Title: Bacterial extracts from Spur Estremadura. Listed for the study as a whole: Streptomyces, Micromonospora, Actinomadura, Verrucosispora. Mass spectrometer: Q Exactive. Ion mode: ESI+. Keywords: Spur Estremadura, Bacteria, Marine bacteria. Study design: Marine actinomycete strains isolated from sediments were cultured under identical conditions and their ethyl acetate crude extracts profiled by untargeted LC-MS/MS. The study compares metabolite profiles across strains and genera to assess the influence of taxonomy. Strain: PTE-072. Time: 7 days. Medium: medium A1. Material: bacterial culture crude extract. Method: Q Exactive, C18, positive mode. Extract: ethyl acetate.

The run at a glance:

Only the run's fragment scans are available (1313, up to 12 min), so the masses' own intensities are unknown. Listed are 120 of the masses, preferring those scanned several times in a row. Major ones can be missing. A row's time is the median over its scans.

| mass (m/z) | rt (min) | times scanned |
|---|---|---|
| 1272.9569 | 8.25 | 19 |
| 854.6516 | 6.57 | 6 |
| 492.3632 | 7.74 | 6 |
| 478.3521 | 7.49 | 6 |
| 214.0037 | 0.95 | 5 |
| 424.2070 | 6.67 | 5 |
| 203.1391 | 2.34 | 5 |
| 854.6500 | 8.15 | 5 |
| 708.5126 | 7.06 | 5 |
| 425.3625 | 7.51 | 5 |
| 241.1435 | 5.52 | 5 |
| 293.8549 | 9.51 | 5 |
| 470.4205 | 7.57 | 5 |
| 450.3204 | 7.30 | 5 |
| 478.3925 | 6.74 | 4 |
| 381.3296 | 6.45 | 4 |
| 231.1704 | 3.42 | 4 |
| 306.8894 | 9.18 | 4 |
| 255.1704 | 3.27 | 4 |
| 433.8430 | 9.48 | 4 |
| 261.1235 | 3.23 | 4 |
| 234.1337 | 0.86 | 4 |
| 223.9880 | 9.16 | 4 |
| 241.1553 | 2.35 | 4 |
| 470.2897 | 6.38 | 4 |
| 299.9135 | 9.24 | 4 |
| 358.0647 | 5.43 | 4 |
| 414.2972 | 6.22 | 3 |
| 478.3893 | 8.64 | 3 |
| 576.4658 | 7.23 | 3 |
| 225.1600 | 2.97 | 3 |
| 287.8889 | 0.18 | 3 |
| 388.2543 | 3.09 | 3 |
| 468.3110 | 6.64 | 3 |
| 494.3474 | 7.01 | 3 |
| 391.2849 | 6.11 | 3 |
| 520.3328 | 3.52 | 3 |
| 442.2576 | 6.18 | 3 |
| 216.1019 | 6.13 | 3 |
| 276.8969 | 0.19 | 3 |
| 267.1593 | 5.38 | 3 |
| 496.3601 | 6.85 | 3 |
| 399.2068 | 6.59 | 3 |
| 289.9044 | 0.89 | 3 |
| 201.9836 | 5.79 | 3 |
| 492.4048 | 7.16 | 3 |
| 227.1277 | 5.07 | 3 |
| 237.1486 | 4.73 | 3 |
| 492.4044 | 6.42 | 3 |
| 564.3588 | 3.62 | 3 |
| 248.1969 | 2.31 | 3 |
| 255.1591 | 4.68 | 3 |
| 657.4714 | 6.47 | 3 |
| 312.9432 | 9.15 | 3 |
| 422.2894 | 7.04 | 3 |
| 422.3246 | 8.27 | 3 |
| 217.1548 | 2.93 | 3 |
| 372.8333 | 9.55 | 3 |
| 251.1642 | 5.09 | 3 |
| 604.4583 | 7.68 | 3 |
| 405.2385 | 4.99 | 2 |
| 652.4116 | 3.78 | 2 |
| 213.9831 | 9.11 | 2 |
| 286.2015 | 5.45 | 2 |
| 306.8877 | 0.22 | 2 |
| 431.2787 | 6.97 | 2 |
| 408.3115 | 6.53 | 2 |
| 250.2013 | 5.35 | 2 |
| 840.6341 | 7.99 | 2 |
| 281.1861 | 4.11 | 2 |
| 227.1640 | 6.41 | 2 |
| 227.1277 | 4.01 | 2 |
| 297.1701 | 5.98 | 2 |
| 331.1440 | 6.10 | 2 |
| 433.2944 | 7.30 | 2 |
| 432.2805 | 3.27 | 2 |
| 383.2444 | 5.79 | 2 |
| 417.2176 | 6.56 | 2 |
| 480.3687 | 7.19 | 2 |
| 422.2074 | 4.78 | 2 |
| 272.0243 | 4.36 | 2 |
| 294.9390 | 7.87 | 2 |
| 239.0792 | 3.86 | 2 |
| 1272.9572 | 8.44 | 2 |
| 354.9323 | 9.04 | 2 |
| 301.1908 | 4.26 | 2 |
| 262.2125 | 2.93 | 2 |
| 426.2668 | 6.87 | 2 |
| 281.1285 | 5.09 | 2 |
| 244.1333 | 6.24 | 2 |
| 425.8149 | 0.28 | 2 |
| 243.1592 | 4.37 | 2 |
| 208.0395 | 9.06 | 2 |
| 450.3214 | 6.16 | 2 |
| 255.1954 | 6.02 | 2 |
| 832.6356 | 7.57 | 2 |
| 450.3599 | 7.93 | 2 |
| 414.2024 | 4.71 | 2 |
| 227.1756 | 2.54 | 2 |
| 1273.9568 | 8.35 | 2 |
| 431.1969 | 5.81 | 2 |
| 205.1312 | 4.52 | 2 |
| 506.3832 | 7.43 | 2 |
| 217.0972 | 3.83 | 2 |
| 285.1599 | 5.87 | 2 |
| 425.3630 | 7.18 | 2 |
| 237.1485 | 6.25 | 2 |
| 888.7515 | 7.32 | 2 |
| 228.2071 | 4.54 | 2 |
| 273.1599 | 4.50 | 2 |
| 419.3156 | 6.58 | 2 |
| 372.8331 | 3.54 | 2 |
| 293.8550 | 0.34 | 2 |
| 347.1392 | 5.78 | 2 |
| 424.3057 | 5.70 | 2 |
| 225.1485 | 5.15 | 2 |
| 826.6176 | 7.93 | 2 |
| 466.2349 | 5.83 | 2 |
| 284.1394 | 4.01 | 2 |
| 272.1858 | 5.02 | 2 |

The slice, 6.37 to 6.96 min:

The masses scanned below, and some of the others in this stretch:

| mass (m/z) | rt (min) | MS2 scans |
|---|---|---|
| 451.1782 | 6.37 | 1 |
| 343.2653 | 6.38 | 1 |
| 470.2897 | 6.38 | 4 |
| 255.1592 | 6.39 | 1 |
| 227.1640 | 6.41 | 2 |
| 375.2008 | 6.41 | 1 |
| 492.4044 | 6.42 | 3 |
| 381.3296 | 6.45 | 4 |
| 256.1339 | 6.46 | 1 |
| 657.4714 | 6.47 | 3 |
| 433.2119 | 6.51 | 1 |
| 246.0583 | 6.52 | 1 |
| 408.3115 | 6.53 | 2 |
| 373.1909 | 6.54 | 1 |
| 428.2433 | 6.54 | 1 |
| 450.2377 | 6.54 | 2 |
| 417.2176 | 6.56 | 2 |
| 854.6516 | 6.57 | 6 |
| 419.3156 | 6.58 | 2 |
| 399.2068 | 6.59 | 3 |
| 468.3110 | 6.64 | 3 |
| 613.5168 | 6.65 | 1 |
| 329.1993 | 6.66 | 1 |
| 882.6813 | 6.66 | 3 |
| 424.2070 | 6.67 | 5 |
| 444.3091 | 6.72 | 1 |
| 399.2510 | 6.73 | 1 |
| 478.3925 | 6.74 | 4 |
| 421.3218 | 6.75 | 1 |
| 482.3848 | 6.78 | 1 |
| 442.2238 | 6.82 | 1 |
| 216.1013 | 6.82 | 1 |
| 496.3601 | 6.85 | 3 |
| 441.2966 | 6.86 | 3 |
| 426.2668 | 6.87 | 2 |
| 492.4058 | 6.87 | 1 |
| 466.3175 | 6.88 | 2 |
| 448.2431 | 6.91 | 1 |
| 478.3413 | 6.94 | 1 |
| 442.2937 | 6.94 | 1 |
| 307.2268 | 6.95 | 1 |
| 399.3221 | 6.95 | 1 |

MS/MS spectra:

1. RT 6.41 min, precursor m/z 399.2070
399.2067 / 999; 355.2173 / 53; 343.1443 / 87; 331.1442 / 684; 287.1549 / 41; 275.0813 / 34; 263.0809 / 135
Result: Ion formula probably C26H27N2O2+. Confidence 0.58.
Peak assignments: 399.2067 C26H27N2O2+ (precursor); 355.2173 C25H27N2+ (loss of CO2); 343.1443 C22H19N2O2+ (loss of C4H8); 331.1442 C21H19N2O2+ (loss of C5H8); 287.1549 C20H19N2+; 275.0813 C17H11N2O2+; 263.0809 C16H11N2O2+

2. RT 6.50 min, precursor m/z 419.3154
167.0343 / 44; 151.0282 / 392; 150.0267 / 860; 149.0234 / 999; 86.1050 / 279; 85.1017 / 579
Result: Likely formula C26H42O4 ([M+H]+, ion C26H43O4+). Confidence 0.92. Likely class: Benzene and substituted derivatives.
Peak assignments: 167.0343 C8H7O4+; 149.0234 C8H5O3+; 85.1017 C6H13+

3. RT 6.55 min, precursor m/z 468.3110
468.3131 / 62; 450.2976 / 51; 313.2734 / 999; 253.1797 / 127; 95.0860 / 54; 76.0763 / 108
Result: Ion formula C22H47NO7P+; adduct and structure open. Confidence 0.99.
Peak assignments: 468.3131 C22H47NO7P+ (precursor); 450.2976 C22H45NO6P+ (loss of H2O); 313.2734 C19H37O3+; 253.1797 C15H25O3+; 95.0860 C7H11+; 76.0763 C3H10NO+

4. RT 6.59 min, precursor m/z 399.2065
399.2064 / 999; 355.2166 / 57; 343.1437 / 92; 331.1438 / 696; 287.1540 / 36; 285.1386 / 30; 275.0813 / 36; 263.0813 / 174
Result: Ion formula probably C26H27N2O2+. Confidence 0.58.
Peak assignments: 399.2064 C26H27N2O2+ (precursor); 355.2166 C25H27N2+ (loss of CO2); 343.1437 C22H19N2O2+ (loss of C4H8); 331.1438 C21H19N2O2+ (loss of C5H8); 287.1540 C20H19N2+; 285.1386 C20H17N2+; 275.0813 C17H11N2O2+; 263.0813 C16H11N2O2+

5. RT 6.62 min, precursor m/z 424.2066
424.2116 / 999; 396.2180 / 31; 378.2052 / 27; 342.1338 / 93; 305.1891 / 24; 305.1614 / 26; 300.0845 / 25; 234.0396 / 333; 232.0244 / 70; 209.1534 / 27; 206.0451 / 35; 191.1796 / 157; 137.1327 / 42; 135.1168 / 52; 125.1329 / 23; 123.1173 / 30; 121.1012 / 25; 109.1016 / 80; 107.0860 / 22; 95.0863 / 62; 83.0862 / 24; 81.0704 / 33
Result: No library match. No confident formula. Fragments with one fitting formula: 137.1327 C10H17+, 135.1168 C10H15+, 125.1329 C9H17+, 123.1173 C9H15+, 121.1012 C9H13+, 109.1016 C8H13+, 107.0860 C8H11+, 95.0863 C7H11+, 83.0862 C6H11+, 81.0704 C6H9+.

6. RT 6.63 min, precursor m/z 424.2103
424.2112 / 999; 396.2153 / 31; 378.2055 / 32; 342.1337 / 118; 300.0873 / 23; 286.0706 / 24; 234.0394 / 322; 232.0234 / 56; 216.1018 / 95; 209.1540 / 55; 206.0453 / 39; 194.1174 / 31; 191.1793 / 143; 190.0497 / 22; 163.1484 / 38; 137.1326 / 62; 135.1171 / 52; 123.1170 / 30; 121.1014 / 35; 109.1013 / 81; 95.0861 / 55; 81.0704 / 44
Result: Likely formula C25H29NO5 ([M+H]+, ion C25H30NO5+). Confidence 0.89.
Peak assignments: 424.2112 C25H30NO5+ (precursor); 378.2055 C24H28NO3+ (loss of CH2O2); 342.1337 C19H20NO5+ (loss of C6H10); 300.0873 C16H14NO5+; 286.0706 C15H12NO5+; 234.0394 C11H8NO5+; 232.0234 C11H6NO5+; 216.1018 C13H14NO2+; 209.1540 C13H21O2+; 206.0453 C10H8NO4+; 194.1174 C11H16NO2+; 191.1793 C14H23+; 190.0497 C10H8NO3+; 163.1484 C12H19+; 137.1326 C10H17+; 135.1171 C10H15+; 123.1170 C9H15+; 121.1014 C9H13+; 109.1013 C8H13+; 95.0861 C7H11+; 81.0704 C6H9+

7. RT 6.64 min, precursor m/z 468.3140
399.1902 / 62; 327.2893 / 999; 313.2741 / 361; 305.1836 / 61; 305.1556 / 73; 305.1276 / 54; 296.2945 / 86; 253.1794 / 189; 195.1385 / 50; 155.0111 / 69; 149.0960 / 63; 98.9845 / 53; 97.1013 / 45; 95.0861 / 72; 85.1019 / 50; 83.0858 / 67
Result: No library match. Ranked ion formulas (unconfirmed): C26H46NO4S+ 0.66. If right, neutral C26H45NO4S, [M+H]+. Assuming C26H46NO4S+: assigned product ions: 327.2893 C20H39O3+, 313.2741 C19H37O3+, 296.2945 C19H38NO+, 253.1794 C15H25O3+, 195.1385 C12H19O2+, 149.0960 C10H13O+, 97.1013 C7H13+, 95.0861 C7H11+, 85.1019 C6H13+, 83.0858 C6H11+.

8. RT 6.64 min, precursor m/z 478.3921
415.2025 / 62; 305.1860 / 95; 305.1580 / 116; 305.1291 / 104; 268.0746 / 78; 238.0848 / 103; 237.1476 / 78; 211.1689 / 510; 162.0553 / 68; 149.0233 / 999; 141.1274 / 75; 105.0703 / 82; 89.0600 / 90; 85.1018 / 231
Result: Ion formula probably C29H52NO4+. This scan alone may not settle the call. Confidence 0.87.
Peak assignments: 211.1689 C13H23O2+; 162.0553 C9H8NO2+; 149.0233 C8H5O3+; 141.1274 C9H17O+; 105.0703 C8H9+; 85.1018 C6H13+

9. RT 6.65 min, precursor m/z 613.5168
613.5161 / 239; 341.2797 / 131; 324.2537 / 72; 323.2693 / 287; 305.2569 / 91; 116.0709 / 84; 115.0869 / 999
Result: Likely formula C35H68N2O6 ([M+H]+, ion C35H69N2O6+). Confidence 0.99. Likely class: Carboxylic acids and derivatives.
Possible structures for C35H68N2O6 [M+H]+ (probability): CCCCCCCCCCCCCC(O)CC(=O)OC(CCCCCCCCCCC)CC(=O)NC(CCCN)C(=O)O (in silico): 0.20; something else: 0.80
Peak assignments: 613.5161 C35H69N2O6+ (precursor); 341.2797 C19H37N2O3+; 324.2537 C19H34NO3+; 323.2693 C19H35N2O2+; 116.0709 C5H10NO2+; 115.0869 C5H11N2O+

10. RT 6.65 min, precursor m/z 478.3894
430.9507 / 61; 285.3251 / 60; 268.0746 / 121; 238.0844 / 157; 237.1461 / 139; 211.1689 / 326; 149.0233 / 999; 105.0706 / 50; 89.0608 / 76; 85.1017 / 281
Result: Ion formula C29H52NO4+; adduct and structure open. Confidence 0.96. Likely class: Benzene and substituted derivatives. This scan alone may not settle the call.
Peak assignments: 211.1689 C13H23O2+; 149.0233 C8H5O3+; 105.0706 C8H9+; 85.1017 C6H13+

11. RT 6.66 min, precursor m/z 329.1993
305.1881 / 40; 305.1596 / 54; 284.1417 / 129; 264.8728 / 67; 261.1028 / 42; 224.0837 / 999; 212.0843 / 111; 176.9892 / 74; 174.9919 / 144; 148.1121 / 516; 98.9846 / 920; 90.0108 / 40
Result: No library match. No confident formula. Mass differences fit C2H7N to 284.1417. Fragments with one fitting formula: 148.1121 C10H14N+.

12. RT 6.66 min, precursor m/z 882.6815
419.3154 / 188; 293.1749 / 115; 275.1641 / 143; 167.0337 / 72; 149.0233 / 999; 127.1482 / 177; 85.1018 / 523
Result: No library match. No confident formula. Fragments with one fitting formula: 127.1482 C9H19+, 85.1018 C6H13+.

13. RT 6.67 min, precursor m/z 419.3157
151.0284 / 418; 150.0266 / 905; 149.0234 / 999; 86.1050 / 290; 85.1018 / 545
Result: Likely formula C26H42O4 ([M+H]+, ion C26H43O4+). Much of the strong signal is not assigned to this ion.

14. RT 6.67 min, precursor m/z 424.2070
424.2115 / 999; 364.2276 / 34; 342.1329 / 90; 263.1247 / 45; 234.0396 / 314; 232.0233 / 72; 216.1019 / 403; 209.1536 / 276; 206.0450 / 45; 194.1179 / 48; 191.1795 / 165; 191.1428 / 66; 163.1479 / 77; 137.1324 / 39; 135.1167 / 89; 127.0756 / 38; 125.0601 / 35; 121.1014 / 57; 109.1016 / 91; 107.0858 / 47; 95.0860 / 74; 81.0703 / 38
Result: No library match. Ranked ion formulas (unconfirmed): C20H30N3O7+ 0.57. If right, neutral C20H29N3O7, [M+H]+. Assuming C20H30N3O7+: assigned product ions: 342.1329 C19H20NO5+, 263.1247 C10H19N2O6+, 234.0396 C11H8NO5+, 216.1019 C13H14NO2+, 209.1536 C13H21O2+, 206.0450 C10H8NO4+, 194.1179 C11H16NO2+, 191.1795 C14H23+, 191.1428 C13H19O+, 163.1479 C12H19+, 137.1324 C10H17+, 135.1167 C10H15+, 127.0756 C7H11O2+, 125.0601 C7H9O2+, 121.1014 C9H13+, 109.1016 C8H13+, 107.0858 C8H11+, 95.0860 C7H11+, 81.0703 C6H9+.

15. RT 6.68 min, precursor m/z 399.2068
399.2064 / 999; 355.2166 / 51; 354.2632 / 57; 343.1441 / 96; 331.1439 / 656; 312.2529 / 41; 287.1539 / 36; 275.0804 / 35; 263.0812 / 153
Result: Ion formula probably C26H27N2O2+. Confidence 0.58.
Peak assignments: 399.2064 C26H27N2O2+ (precursor); 355.2166 C25H27N2+ (loss of CO2); 343.1441 C22H19N2O2+ (loss of C4H8); 331.1439 C21H19N2O2+ (loss of C5H8); 287.1539 C20H19N2+; 263.0812 C16H11N2O2+

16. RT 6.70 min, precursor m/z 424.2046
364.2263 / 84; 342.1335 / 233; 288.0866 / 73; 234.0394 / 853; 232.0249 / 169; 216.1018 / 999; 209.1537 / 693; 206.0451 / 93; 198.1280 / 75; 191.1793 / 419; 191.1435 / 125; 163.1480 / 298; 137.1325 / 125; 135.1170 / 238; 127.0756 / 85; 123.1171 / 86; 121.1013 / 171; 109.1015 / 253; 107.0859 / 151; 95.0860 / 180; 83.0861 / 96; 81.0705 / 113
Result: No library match. No confident formula. Fragments with one fitting formula: 163.1480 C12H19+, 137.1325 C10H17+, 135.1170 C10H15+, 127.0756 C7H11O2+, 123.1171 C9H15+, 121.1013 C9H13+, 109.1015 C8H13+, 107.0859 C8H11+, 95.0860 C7H11+, 83.0861 C6H11+, 81.0705 C6H9+.

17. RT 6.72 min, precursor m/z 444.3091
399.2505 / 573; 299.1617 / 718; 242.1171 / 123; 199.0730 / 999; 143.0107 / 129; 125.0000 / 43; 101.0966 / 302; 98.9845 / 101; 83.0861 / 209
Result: Likely formula C20H43O7P ([M+NH4]+, ion C20H47NO7P+). Confidence 0.84.
Possible structures for C20H43O7P [M+NH4]+ (probability): CCCCCCOCCOP(=O)(OCCOCCCC)OCCOCCCC (in silico): 0.10; something else: 0.90
Peak assignments: 399.2505 C18H40O7P+ (loss of C2H7N); 299.1617 C12H28O6P+; 199.0730 C6H16O5P+; 143.0107 C2H8O5P+; 125.0000 C2H6O4P+; 101.0966 C6H13O+; 98.9845 H4O4P+; 83.0861 C6H11+

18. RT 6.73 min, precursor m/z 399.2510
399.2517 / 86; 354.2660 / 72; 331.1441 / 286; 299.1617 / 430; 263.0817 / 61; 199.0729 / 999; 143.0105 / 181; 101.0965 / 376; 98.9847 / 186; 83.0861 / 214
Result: Level 3: C18H39O7P | [M+H]+ | Tri(butoxyethyl)phosphate or isomer | CCCCOCCOP(=O)(OCCOCCCC)OCCOCCCC.
Peak assignments: 399.2517 C18H40O7P+ (precursor); 299.1617 C12H28O6P+; 199.0729 C6H16O5P+; 143.0105 C2H8O5P+; 101.0965 C6H13O+; 98.9847 H4O4P+; 83.0861 C6H11+

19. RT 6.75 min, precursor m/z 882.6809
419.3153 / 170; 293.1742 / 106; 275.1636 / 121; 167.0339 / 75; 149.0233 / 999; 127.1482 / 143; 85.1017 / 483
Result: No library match. No confident formula. Fragments with one fitting formula: 127.1482 C9H19+, 85.1017 C6H13+.

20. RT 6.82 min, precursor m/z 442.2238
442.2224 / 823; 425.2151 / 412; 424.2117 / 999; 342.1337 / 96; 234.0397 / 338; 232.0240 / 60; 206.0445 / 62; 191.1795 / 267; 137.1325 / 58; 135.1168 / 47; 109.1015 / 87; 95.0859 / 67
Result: Likely formula C25H31NO6 ([M+H]+, ion C25H32NO6+). Confidence 0.72.
Peak assignments: 442.2224 C25H32NO6+ (precursor); 424.2117 C25H30NO5+ (loss of H2O); 342.1337 C19H20NO5+; 234.0397 C11H8NO5+; 232.0240 C11H6NO5+; 206.0445 C10H8NO4+; 191.1795 C14H23+; 137.1325 C10H17+; 135.1168 C10H15+; 109.1015 C8H13+; 95.0859 C7H11+

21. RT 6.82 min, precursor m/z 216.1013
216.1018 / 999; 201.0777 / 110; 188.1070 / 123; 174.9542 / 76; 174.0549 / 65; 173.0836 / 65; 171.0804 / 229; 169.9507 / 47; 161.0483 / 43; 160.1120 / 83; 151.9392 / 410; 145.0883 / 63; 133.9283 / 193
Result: Ion formula C13H14NO2+; adduct and structure open.

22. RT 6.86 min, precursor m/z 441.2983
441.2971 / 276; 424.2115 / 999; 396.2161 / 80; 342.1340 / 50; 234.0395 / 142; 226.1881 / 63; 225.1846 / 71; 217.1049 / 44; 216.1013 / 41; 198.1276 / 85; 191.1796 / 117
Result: Ion formula C26H42NaO4+; adduct and structure open. This ion alone may not settle the call. Much of the strong signal is not assigned to this ion.

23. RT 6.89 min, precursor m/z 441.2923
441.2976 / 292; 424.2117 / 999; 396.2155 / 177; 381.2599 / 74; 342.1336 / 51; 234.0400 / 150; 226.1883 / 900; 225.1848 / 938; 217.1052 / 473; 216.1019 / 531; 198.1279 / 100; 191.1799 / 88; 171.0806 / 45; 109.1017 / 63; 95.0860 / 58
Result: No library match. No confident formula. Fragments with one fitting formula: 109.1017 C8H13+, 95.0860 C7H11+.

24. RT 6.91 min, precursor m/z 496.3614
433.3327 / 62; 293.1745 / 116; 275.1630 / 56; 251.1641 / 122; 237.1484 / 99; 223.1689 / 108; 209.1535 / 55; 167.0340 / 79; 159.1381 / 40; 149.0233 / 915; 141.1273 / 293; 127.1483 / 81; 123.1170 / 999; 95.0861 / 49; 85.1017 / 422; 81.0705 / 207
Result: Ion formula probably C28H50NO6+. This scan alone may not settle the call. Confidence 0.68.
Peak assignments: 433.3327 C27H45O4+ (loss of CH5NO2); 293.1745 C17H25O4+; 251.1641 C15H23O3+; 237.1484 C14H21O3+; 223.1689 C14H23O2+; 209.1535 C13H21O2+; 167.0340 C8H7O4+; 159.1381 C9H19O2+; 149.0233 C8H5O3+; 141.1273 C9H17O+; 127.1483 C9H19+; 123.1170 C9H15+; 95.0861 C7H11+; 85.1017 C6H13+; 81.0705 C6H9+

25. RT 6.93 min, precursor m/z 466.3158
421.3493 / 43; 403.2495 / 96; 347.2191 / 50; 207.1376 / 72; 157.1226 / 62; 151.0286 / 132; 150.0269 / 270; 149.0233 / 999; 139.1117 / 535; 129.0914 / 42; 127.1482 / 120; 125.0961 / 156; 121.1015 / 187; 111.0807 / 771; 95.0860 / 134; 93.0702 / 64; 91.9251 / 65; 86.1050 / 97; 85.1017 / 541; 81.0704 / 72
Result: Ion formula probably C26H44NO6+. Confidence 0.70.
Peak assignments: 403.2495 C24H35O5+; 207.1376 C13H19O2+; 157.1226 C9H17O2+; 149.0233 C8H5O3+; 139.1117 C9H15O+; 129.0914 C7H13O2+; 127.1482 C9H19+; 125.0961 C8H13O+; 121.1015 C9H13+; 111.0807 C7H11O+; 95.0860 C7H11+; 93.0702 C7H9+; 85.1017 C6H13+; 81.0704 C6H9+

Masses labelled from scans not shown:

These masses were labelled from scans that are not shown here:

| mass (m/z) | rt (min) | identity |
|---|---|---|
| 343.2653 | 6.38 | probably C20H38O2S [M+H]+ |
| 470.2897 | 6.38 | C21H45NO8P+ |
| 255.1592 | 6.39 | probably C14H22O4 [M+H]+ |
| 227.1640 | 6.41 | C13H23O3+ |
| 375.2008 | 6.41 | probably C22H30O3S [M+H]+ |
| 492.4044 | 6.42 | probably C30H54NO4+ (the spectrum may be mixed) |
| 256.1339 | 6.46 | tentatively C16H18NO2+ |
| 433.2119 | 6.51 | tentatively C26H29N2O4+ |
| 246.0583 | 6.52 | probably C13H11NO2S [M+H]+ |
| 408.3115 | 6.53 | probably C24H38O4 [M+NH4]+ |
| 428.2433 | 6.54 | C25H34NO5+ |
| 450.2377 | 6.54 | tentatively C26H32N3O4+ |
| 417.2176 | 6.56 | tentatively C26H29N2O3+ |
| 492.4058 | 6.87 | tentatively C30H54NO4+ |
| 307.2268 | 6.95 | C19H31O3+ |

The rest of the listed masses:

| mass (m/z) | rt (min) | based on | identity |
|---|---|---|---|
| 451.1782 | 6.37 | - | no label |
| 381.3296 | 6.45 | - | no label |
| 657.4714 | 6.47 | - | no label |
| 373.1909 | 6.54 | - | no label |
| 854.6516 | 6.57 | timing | probably [2M+NH4]+ of the molecule that gives 419.3156 (C26H42O4) |
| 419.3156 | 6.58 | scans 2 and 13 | probably C26H42O4 [M+H]+ |
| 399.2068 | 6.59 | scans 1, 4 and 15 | tentatively C26H27N2O2+ |
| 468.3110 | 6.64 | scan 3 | C22H47NO7P+ |
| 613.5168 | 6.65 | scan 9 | probably C35H68N2O6 [M+H]+ |
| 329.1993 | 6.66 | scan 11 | no label |
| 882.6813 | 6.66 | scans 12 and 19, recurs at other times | no label (perhaps background, or a peak's tail) |
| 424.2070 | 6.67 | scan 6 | probably C25H29NO5 [M+H]+ |
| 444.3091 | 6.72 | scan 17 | probably C20H43O7P [M+NH4]+ |
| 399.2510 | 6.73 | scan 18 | tentatively Tri(butoxyethyl)phosphate or an isomer, C18H39O7P [M+H]+, usually a lab contaminant |
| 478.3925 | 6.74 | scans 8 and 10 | tentatively C29H52NO4+ |
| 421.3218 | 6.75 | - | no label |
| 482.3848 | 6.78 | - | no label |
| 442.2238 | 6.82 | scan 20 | probably C25H31NO6 [M+H]+ |
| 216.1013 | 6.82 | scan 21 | probably C13H14NO2+ |
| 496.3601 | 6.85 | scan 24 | tentatively C28H50NO6+ |
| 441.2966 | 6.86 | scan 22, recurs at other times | probably C26H42NaO4+ (the spectrum may be mixed) (perhaps background, or a peak's tail) |
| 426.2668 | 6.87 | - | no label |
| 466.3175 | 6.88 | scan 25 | tentatively C26H44NO6+ |
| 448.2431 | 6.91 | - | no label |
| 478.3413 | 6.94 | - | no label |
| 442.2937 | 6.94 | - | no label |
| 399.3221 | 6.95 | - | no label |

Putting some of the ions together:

- At 6.58 min, 2 masses probably come from one molecule, C26H42O4: 419.3156 [M+H]+ and 854.6516 [2M+NH4]+.